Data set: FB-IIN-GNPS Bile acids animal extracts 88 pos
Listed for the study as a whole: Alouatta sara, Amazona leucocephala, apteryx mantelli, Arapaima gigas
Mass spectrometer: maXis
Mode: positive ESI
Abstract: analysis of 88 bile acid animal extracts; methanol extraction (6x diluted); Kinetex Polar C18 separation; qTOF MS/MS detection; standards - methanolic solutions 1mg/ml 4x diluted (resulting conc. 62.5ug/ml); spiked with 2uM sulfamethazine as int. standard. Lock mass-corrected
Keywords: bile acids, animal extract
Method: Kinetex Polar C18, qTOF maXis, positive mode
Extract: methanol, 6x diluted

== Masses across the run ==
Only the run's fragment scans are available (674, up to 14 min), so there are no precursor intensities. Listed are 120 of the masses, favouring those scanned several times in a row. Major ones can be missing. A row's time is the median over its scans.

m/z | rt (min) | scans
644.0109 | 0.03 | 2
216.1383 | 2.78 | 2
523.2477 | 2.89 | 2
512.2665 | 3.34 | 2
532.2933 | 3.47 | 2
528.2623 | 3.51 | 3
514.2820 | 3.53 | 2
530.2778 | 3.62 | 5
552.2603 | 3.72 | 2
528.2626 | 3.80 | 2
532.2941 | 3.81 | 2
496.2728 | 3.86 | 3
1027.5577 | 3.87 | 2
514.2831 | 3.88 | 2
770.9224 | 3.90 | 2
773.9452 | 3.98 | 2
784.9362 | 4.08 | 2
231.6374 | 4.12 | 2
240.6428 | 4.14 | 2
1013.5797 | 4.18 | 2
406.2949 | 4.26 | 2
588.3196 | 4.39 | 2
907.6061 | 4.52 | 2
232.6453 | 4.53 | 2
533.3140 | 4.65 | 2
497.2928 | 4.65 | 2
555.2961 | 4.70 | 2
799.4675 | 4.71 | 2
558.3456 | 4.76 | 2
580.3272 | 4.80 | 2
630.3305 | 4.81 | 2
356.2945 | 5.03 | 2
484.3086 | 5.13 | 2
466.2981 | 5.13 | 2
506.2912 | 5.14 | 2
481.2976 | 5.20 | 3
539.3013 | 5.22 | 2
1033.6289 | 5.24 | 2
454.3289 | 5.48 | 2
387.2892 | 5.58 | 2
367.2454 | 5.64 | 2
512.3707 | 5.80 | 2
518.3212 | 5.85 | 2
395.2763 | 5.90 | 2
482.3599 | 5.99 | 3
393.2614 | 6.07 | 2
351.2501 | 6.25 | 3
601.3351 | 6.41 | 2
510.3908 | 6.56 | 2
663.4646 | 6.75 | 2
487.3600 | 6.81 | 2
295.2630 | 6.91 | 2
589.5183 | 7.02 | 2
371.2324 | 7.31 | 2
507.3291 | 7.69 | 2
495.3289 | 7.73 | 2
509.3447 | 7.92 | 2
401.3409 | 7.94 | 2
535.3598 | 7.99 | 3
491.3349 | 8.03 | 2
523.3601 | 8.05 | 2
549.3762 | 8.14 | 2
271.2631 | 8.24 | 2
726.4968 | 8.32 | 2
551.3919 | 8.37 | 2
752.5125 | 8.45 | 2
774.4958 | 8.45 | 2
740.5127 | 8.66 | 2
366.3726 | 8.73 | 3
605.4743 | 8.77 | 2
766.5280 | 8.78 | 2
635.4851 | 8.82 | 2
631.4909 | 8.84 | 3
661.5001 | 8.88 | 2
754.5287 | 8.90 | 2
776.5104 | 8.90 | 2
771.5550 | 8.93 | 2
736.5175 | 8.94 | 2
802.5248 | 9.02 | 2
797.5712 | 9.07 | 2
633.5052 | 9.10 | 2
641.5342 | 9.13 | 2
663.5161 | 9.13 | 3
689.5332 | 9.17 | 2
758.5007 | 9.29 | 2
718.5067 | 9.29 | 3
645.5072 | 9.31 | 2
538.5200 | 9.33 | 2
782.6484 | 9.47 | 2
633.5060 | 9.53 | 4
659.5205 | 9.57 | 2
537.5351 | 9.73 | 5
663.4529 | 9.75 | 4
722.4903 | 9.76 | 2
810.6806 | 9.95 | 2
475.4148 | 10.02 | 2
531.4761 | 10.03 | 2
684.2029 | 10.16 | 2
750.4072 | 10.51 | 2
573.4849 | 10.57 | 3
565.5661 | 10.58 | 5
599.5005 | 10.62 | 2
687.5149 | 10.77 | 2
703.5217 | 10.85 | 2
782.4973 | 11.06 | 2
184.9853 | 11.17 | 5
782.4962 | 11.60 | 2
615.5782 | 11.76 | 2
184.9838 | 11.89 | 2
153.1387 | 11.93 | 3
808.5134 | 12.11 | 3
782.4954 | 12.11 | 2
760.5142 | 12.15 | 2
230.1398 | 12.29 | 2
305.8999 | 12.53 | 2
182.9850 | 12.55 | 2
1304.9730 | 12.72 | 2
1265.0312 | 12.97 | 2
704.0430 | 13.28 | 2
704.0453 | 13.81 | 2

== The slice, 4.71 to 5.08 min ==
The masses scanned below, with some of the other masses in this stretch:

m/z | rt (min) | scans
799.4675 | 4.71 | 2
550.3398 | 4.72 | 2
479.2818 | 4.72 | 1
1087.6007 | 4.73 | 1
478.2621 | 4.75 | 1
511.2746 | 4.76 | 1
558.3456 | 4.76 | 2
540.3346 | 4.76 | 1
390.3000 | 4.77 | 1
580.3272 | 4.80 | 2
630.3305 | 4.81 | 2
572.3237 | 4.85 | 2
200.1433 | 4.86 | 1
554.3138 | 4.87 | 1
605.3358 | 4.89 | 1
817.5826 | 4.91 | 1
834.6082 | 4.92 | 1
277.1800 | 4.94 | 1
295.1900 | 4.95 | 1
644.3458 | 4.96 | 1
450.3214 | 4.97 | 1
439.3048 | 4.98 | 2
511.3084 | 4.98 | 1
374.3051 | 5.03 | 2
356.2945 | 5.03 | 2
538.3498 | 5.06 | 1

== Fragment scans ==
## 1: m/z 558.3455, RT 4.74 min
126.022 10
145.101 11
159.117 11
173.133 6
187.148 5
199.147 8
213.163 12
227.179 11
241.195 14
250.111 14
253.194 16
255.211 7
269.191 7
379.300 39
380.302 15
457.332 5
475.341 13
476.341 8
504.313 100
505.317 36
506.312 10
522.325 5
Likely formula C29H51NO7S ([M+H]+, ion C29H52NO7S+).
Ranked candidates for C29H51NO7S [M+H]+: CC(CCCC(C)C1CCC2C3C(O)CC4CC(O)CCC4(C)C3CC(O)C12C)C(=O)NCCS(=O)(=O)O, p=0.44; not listed, p=0.56
Peaks: 126.022 C2H8NO3S+; 145.101 C11H13+; 159.117 C12H15+; 173.133 C13H17+; 187.148 C14H19+; 199.147 C15H19+; 213.163 C16H21+; 227.179 C17H23+; 241.195 C18H25+; 250.111 C10H20NO4S+; 253.194 C19H25+; 255.211 C19H27+; 269.191 C19H25O+; 379.300 C27H39O+; 457.332 C29H45O4+; 475.341 C29H47O5+; 476.341 C25H50NO5S+ loss of C4H2O2; 504.313 C29H46NO4S+ loss of 3 H2O; 522.325 C29H48NO5S+ loss of 2 H2O

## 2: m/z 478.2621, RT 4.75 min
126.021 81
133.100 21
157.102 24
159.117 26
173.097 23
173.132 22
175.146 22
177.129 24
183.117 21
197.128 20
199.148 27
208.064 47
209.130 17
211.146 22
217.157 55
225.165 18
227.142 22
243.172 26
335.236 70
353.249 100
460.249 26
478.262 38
Likely formula C26H39NO5S ([M+H]+, ion C26H40NO5S+).
Ranked candidates: CC(CCC(=O)NCCS(=O)(=O)O)C1CCC2C3C=CC4=CC(=O)CCC4(C)C3CCC12C as [M+H]+ (in silico), p=0.17; CC(CCC(=O)NCCS(=O)(=O)O)C1CCC2C3C(O)CC4=CC(=O)CCC4(C)C3CCC12C as [M+H-H2O]+, p=0.06; not listed, p=0.77
Peaks: 126.021 C2H8NO3S+; 157.102 C12H13+; 159.117 C12H15+; 173.097 C12H13O+; 173.132 C13H17+; 183.117 C14H15+; 199.148 C15H19+; 208.064 C7H14NO4S+; 335.236 C24H31O+; 353.249 C24H33O2+; 478.262 C26H40NO5S+ (precursor)

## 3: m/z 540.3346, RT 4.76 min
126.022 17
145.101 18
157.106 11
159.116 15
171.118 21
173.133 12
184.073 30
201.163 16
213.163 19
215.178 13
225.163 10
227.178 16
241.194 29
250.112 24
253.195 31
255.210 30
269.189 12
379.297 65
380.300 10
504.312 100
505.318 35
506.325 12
Appears at about the same time as scan 1, and the two masses fit one molecule, C29H51NO7S, as [M+H]+ there and [M+H-H2O]+ here. So this ion is probably C29H50NO6S+.

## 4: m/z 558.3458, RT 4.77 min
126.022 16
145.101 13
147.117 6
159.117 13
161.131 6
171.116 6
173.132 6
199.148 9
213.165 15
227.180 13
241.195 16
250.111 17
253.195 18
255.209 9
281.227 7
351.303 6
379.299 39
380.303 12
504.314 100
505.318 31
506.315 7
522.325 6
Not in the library, but it fragments like a known compound (CC(CCC(=O)NCCS(=O)(=O)O)C1C(O)CC2C3C(O)CC4CC(O)CCC4(C)C3CCC21C) offset by +42.0470 = +C3H6. Formula C29H51NO7S, [M+H]+. The formula is firmer than the structure.
Peaks: 126.022 C2H8NO3S+; 145.101 C11H13+; 147.117 C11H15+; 159.117 C12H15+; 171.116 C13H15+; 173.132 C13H17+; 199.148 C15H19+; 213.165 C16H21+; 227.180 C17H23+; 241.195 C18H25+; 250.111 C10H20NO4S+; 253.195 C19H25+; 281.227 C21H29+; 379.299 C27H39O+; 504.314 C29H46NO4S+ loss of 3 H2O; 506.315 C25H48NO7S+ loss of C4H4

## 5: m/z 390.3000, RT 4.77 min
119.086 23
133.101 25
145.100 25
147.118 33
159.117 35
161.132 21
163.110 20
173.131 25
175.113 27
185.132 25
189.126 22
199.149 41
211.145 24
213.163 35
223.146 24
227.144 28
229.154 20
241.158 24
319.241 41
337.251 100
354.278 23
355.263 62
The ion is C24H40NO3+.

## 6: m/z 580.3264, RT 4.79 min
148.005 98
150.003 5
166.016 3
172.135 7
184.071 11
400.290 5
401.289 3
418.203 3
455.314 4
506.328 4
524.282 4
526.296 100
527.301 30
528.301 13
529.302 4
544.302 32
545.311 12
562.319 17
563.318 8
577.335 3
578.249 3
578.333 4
Comes out with scan 1, and the two masses fit one molecule, C29H51NO7S, as [M+H]+ there and [M+Na]+ here. The ion is then C29H51NNaO7S+.
Peaks: 148.005 C2H7NNaO3S+; 150.003 C3H4NO6+; 506.328 C27H49NNaO4S+ loss of C2H2O3; 562.319 C29H49NNaO6S+ loss of H2O

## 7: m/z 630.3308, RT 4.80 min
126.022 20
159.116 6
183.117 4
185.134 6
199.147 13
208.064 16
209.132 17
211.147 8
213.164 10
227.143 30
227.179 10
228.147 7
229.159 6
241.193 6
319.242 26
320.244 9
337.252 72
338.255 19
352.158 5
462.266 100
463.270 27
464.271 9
Tentative composition C31H52NO10S+.
Peaks: 126.022 C2H8NO3S+; 159.116 C12H15+; 183.117 C14H15+; 199.147 C15H19+; 208.064 C7H14NO4S+; 209.132 C16H17+; 211.147 C16H19+; 213.164 C16H21+; 227.143 C16H19O+; 227.179 C17H23+; 229.159 C16H21O+; 319.242 C24H31+; 337.252 C24H33O+; 352.158 C18H26NO4S+; 462.266 C26H40NO4S+

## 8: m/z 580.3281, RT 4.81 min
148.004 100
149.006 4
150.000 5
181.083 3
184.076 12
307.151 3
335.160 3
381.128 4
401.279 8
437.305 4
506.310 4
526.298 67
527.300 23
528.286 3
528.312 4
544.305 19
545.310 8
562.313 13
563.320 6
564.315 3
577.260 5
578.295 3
Appears at about the same time as scan 1, and together they fit one molecule, C29H51NO7S, as [M+H]+ there and [M+Na]+ here. The ion is then C29H51NNaO7S+.
Peaks: 437.305 C24H46NaO3S+

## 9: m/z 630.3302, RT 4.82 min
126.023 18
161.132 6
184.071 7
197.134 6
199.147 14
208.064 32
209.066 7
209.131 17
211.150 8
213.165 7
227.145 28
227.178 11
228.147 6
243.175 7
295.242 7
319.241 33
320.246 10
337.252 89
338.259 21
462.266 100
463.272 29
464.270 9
Tentative composition C31H52NO10S+.
Peaks: 126.023 C2H8NO3S+; 161.132 C12H17+; 199.147 C15H19+; 208.064 C7H14NO4S+; 243.175 C17H23O+; 295.242 C22H31+; 319.241 C24H31+; 337.252 C24H33O+; 462.266 C26H40NO4S+

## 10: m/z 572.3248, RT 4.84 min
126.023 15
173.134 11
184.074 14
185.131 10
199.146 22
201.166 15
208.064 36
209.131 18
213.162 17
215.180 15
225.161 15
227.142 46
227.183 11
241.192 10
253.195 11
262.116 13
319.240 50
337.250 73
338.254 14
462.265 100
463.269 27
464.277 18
Likely formula C29H49NO8S ([M+H]+, ion C29H50NO8S+). Class: Steroids and steroid derivatives.
Ranked candidates: CCC(=O)OC1CCC2(C)C(C1)CC(O)C1C2CC(O)C2(C)C(C(C)CCC(=O)NCCS(=O)(=O)O)CCC12 as [M+H]+ (in silico), p=0.14; CC(CCC(=O)NCCS(=O)(=O)O)C1CCC2C3C(O)CC4CC(OCC(O)CO)CCC4(C)C3CC(O)C12C as [M+H-H2O]+, p=0.06; not listed, p=0.80
Peaks: 126.023 C2H8NO3S+; 201.166 C12H25S+; 208.064 C7H14NO4S+; 215.180 C16H23+; 227.142 C16H19O+; 227.183 C14H27S+; 253.195 C19H25+; 464.277 C26H40O7+•

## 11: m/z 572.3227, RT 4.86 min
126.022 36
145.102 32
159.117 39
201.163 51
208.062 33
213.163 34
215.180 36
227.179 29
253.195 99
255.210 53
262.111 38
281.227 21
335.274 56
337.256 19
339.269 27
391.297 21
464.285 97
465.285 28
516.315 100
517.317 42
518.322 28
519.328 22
Likely formula C29H49NO8S ([M+H]+, ion C29H50NO8S+). This scan alone may not settle the call.
Ranked candidates: CCC(=O)OC1CCC2(C)C(C1)CC(O)C1C2CC(O)C2(C)C(C(C)CCC(=O)NCCS(=O)(=O)O)CCC12 as [M+H]+ (in silico), p=0.12; CC(CCC(=O)NCCS(=O)(=O)O)C1CCC2C3C(O)CC4CC(OCC(O)CO)CCC4(C)C3CC(O)C12C as [M+H-H2O]+, p=0.06; not listed, p=0.82
Peaks: 126.022 C2H8NO3S+; 145.102 C11H13+; 159.117 C12H15+; 201.163 C15H21+; 213.163 C16H21+; 215.180 C16H23+; 227.179 C17H23+; 253.195 C19H25+; 255.210 C19H27+; 262.111 C11H20NO4S+; 281.227 C21H29+; 337.256 C21H37OS+; 339.269 C24H35O+; 464.285 C26H42NO4S+; 465.285 C26H41O7+

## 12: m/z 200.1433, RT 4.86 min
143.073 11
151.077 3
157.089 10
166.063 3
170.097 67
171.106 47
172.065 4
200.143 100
Likely formula C14H17N ([M+H]+, ion C14H18N+). Class: Quinolines and derivatives.
Peaks: 143.073 C10H9N+•; 157.089 C11H11N+•; 170.097 C12H12N+ loss of C2H6; 200.143 C14H18N+ (precursor)

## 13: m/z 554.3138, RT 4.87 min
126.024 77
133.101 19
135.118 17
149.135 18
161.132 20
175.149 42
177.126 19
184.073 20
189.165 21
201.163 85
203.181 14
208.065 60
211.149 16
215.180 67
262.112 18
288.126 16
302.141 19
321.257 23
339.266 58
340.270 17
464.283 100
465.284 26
Tentative composition C29H48NO7S+.
Ranked candidates for C29H47NO7S [M+H]+: CC(CCC(=O)NC(CSCC(=O)O)C(=O)O)C1CCC2C3C(O)CC4CC(O)CCC4(C)C3CCC12C, p=0.15; not listed, p=0.85
Peaks: 133.101 C10H13+; 161.132 C12H17+; 175.149 C13H19+; 177.126 C12H17O+; 189.165 C14H21+; 201.163 C15H21+; 208.065 C7H14NO4S+; 211.149 C16H19+; 215.180 C16H23+; 288.126 C13H22NO4S+; 302.141 C14H24NO4S+; 321.257 C24H33+; 464.283 C26H42NO4S+ loss of C3H6O3

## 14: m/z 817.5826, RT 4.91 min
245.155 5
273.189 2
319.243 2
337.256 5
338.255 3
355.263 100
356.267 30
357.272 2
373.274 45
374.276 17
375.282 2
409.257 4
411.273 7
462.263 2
The ion is C48H81O10+.
Peaks: 355.263 C24H35O2+; 373.274 C24H37O3+; 411.273 C23H39O6+

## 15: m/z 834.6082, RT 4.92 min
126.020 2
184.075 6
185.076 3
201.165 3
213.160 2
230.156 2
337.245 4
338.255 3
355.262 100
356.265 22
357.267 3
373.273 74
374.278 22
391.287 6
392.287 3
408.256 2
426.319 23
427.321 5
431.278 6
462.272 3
The ion is C48H84NO10+.

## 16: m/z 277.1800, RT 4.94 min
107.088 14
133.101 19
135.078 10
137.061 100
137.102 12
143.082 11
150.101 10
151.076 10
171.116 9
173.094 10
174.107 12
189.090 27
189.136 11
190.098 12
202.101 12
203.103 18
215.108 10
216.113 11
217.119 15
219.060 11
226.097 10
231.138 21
The ion is C17H25O3+. This ion alone may not settle the call.
Peaks: 133.101 C10H13+; 137.061 C8H9O2+; 151.076 C9H11O2+; 171.116 C13H15+; 189.090 C12H13O2+ loss of C5H12O; 215.108 C14H15O2+; 231.138 C15H19O2+ loss of C2H6O

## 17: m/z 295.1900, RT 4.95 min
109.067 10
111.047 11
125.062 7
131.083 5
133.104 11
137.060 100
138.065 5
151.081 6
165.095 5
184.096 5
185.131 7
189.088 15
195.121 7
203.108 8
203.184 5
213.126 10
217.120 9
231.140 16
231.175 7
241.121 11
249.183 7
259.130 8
The ion is C17H27O4+.
Peaks: 137.060 C8H9O2+; 231.175 C16H23O+ loss of CH2O2 + H2O

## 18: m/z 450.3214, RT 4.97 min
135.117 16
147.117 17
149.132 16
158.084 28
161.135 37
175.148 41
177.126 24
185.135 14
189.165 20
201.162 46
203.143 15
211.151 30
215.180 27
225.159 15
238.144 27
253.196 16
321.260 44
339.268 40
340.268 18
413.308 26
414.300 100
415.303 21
Tentative composition C26H44NO5+. This ion alone may not settle the call.

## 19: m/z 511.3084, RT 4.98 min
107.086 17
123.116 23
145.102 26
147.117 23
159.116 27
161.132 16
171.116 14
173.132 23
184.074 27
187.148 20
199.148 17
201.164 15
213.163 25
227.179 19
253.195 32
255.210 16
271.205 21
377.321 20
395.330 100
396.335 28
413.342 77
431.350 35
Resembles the [M+H-2H2O]+ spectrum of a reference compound (CC(CCCC(C)(O)COS(=O)(=O)O)C1CCC2C3C(O)CC4CC(O)CCC4(C)C3CC(O)C12C, m/z 497.2931); the precursor differs by +CH2. That gives C28H47O6S+. Suggests one more CH2 (methylated form or homolog). The scaffold is a hypothesis.
Peaks: 107.086 C8H11+; 123.116 C9H15+; 145.102 C11H13+; 147.117 C11H15+; 161.132 C12H17+; 171.116 C13H15+; 173.132 C13H17+; 187.148 C14H19+; 199.148 C15H19+; 201.164 C15H21+; 213.163 C16H21+; 227.179 C17H23+; 253.195 C19H25+; 255.210 C19H27+; 413.342 C28H45O2+ loss of H2O4S; 431.350 C28H47O3+ loss of SO3

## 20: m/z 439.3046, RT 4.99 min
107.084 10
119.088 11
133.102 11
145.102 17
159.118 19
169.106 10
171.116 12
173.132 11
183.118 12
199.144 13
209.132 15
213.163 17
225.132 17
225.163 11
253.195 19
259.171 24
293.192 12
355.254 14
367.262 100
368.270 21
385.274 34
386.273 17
Precursor loses 3 H2O to 385.274. By mass alone: 171.116 C13H15+.

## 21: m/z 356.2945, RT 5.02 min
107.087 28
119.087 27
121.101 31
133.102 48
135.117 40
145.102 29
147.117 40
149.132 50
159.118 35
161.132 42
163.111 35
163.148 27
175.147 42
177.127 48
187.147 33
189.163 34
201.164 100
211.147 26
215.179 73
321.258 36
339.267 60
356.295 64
Likely formula C24H41NO3 ([M+H-2H2O]+, ion C24H38NO+).
Ranked candidates: CC(CCC(N)=O)C1CCC2C3C(O)CC4CC(O)CCC4(C)C3CCC12C as [M+H-2H2O]+, p=0.16; CC(CCC(N)=O)C1CCC2C3CC(O)C4CC(O)CCC4(C)C3CCC12C as [M+H-2H2O]+ (in silico), p=0.11; CC(CCC(N)=O)C1CCC2C3=CCC4CC(O)CCC4(C)C3CCC21C as [M+H-H2O]+, p=0.10; not listed, p=0.63
Peaks: 121.101 C9H13+; 133.102 C10H13+; 135.117 C10H15+; 145.102 C11H13+; 147.117 C11H15+; 149.132 C11H17+; 159.118 C12H15+; 161.132 C12H17+; 163.111 C11H15O+; 163.148 C12H19+; 177.127 C12H17O+; 187.147 C14H19+; 189.163 C14H21+; 201.164 C15H21+; 211.147 C16H19+; 215.179 C16H23+; 321.258 C24H33+ loss of H2O + NH3; 356.295 C24H38NO+ (precursor)

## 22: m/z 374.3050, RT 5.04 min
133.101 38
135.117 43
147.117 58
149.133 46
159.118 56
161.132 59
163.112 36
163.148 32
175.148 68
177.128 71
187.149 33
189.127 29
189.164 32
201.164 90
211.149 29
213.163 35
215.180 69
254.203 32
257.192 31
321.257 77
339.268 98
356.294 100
Appears at about the same time as scan 21, and together they fit one molecule, C24H41NO3, as [M+H-2H2O]+ there and [M+H-H2O]+ here. The ion is then C24H40NO2+.
Peaks: 133.101 C10H13+; 135.117 C10H15+; 147.117 C11H15+; 149.133 C11H17+; 159.118 C12H15+; 161.132 C12H17+; 175.148 C13H19+; 177.128 C12H17O+; 187.149 C14H19+; 189.127 C13H17O+; 189.164 C14H21+; 201.164 C15H21+; 213.163 C16H21+; 215.180 C16H23+; 321.257 C24H33+ loss of 2 H2O + NH3; 339.268 C24H35O+ loss of H2O + NH3; 356.294 C24H38NO+ loss of H2O

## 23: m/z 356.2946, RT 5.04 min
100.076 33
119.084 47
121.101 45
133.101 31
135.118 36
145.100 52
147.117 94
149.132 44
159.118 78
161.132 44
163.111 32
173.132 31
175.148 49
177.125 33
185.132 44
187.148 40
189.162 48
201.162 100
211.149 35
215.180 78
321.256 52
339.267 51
Likely formula C24H41NO3 ([M+H-2H2O]+, ion C24H38NO+). Class: Steroids and steroid derivatives.
Ranked candidates: CC(CCC(N)=O)C1CCC2C3C(O)CC4CC(O)CCC4(C)C3CCC12C as [M+H-2H2O]+, p=0.16; CC(CCC(N)=O)C1CCC2C3CC(O)C4CC(O)CCC4(C)C3CCC12C as [M+H-2H2O]+ (in silico), p=0.11; CC(CCC(N)=O)C1CCC2C3=CCC4CC(O)CCC4(C)C3CCC21C as [M+H-H2O]+, p=0.10; not listed, p=0.63
Peaks: 100.076 C5H10NO+; 121.101 C9H13+; 133.101 C10H13+; 145.100 C11H13+; 147.117 C11H15+; 149.132 C11H17+; 159.118 C12H15+; 161.132 C12H17+; 173.132 C13H17+; 175.148 C13H19+; 185.132 C14H17+; 187.148 C14H19+; 211.149 C16H19+; 215.180 C16H23+; 339.267 C24H35O+ loss of NH3

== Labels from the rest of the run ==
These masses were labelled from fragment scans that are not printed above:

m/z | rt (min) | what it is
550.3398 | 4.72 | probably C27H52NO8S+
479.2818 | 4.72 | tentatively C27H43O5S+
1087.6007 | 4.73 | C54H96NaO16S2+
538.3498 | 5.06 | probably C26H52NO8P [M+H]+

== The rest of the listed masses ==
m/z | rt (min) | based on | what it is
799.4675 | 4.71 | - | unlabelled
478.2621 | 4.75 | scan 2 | probably C26H39NO5S [M+H]+
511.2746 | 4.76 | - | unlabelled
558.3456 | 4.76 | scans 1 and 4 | probably C29H51NO7S [M+H]+
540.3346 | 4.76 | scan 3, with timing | probably [M+H-H2O]+ of the molecule that gives 558.3456 (C29H51NO7S)
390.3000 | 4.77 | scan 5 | probably C24H40NO3+
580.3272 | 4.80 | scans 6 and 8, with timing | probably [M+Na]+ of the molecule that gives 558.3456 (C29H51NO7S)
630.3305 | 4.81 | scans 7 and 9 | tentatively C31H52NO10S+
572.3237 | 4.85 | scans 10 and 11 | probably C29H49NO8S [M+H]+
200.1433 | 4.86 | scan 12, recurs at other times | probably C14H17N [M+H]+ (perhaps background, or a peak's tail)
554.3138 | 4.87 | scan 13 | tentatively C29H48NO7S+
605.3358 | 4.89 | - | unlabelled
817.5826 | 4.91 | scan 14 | C48H81O10+
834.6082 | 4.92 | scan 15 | probably C48H84NO10+
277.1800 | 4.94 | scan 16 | probably C17H25O3+
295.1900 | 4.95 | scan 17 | C17H27O4+
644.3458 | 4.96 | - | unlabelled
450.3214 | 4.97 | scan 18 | tentatively C26H44NO5+
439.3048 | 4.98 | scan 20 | unlabelled
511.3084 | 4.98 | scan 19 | C28H47O6S+
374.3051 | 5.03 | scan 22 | C24H40NO2+
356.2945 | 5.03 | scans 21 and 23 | probably C24H41NO3 [M+H-2H2O]+

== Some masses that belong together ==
- At 4.76 min, 3 masses probably come from one molecule, C29H51NO7S: 558.3456 [M+H]+, 580.3272 [M+Na]+ and 540.3346 [M+H-H2O]+.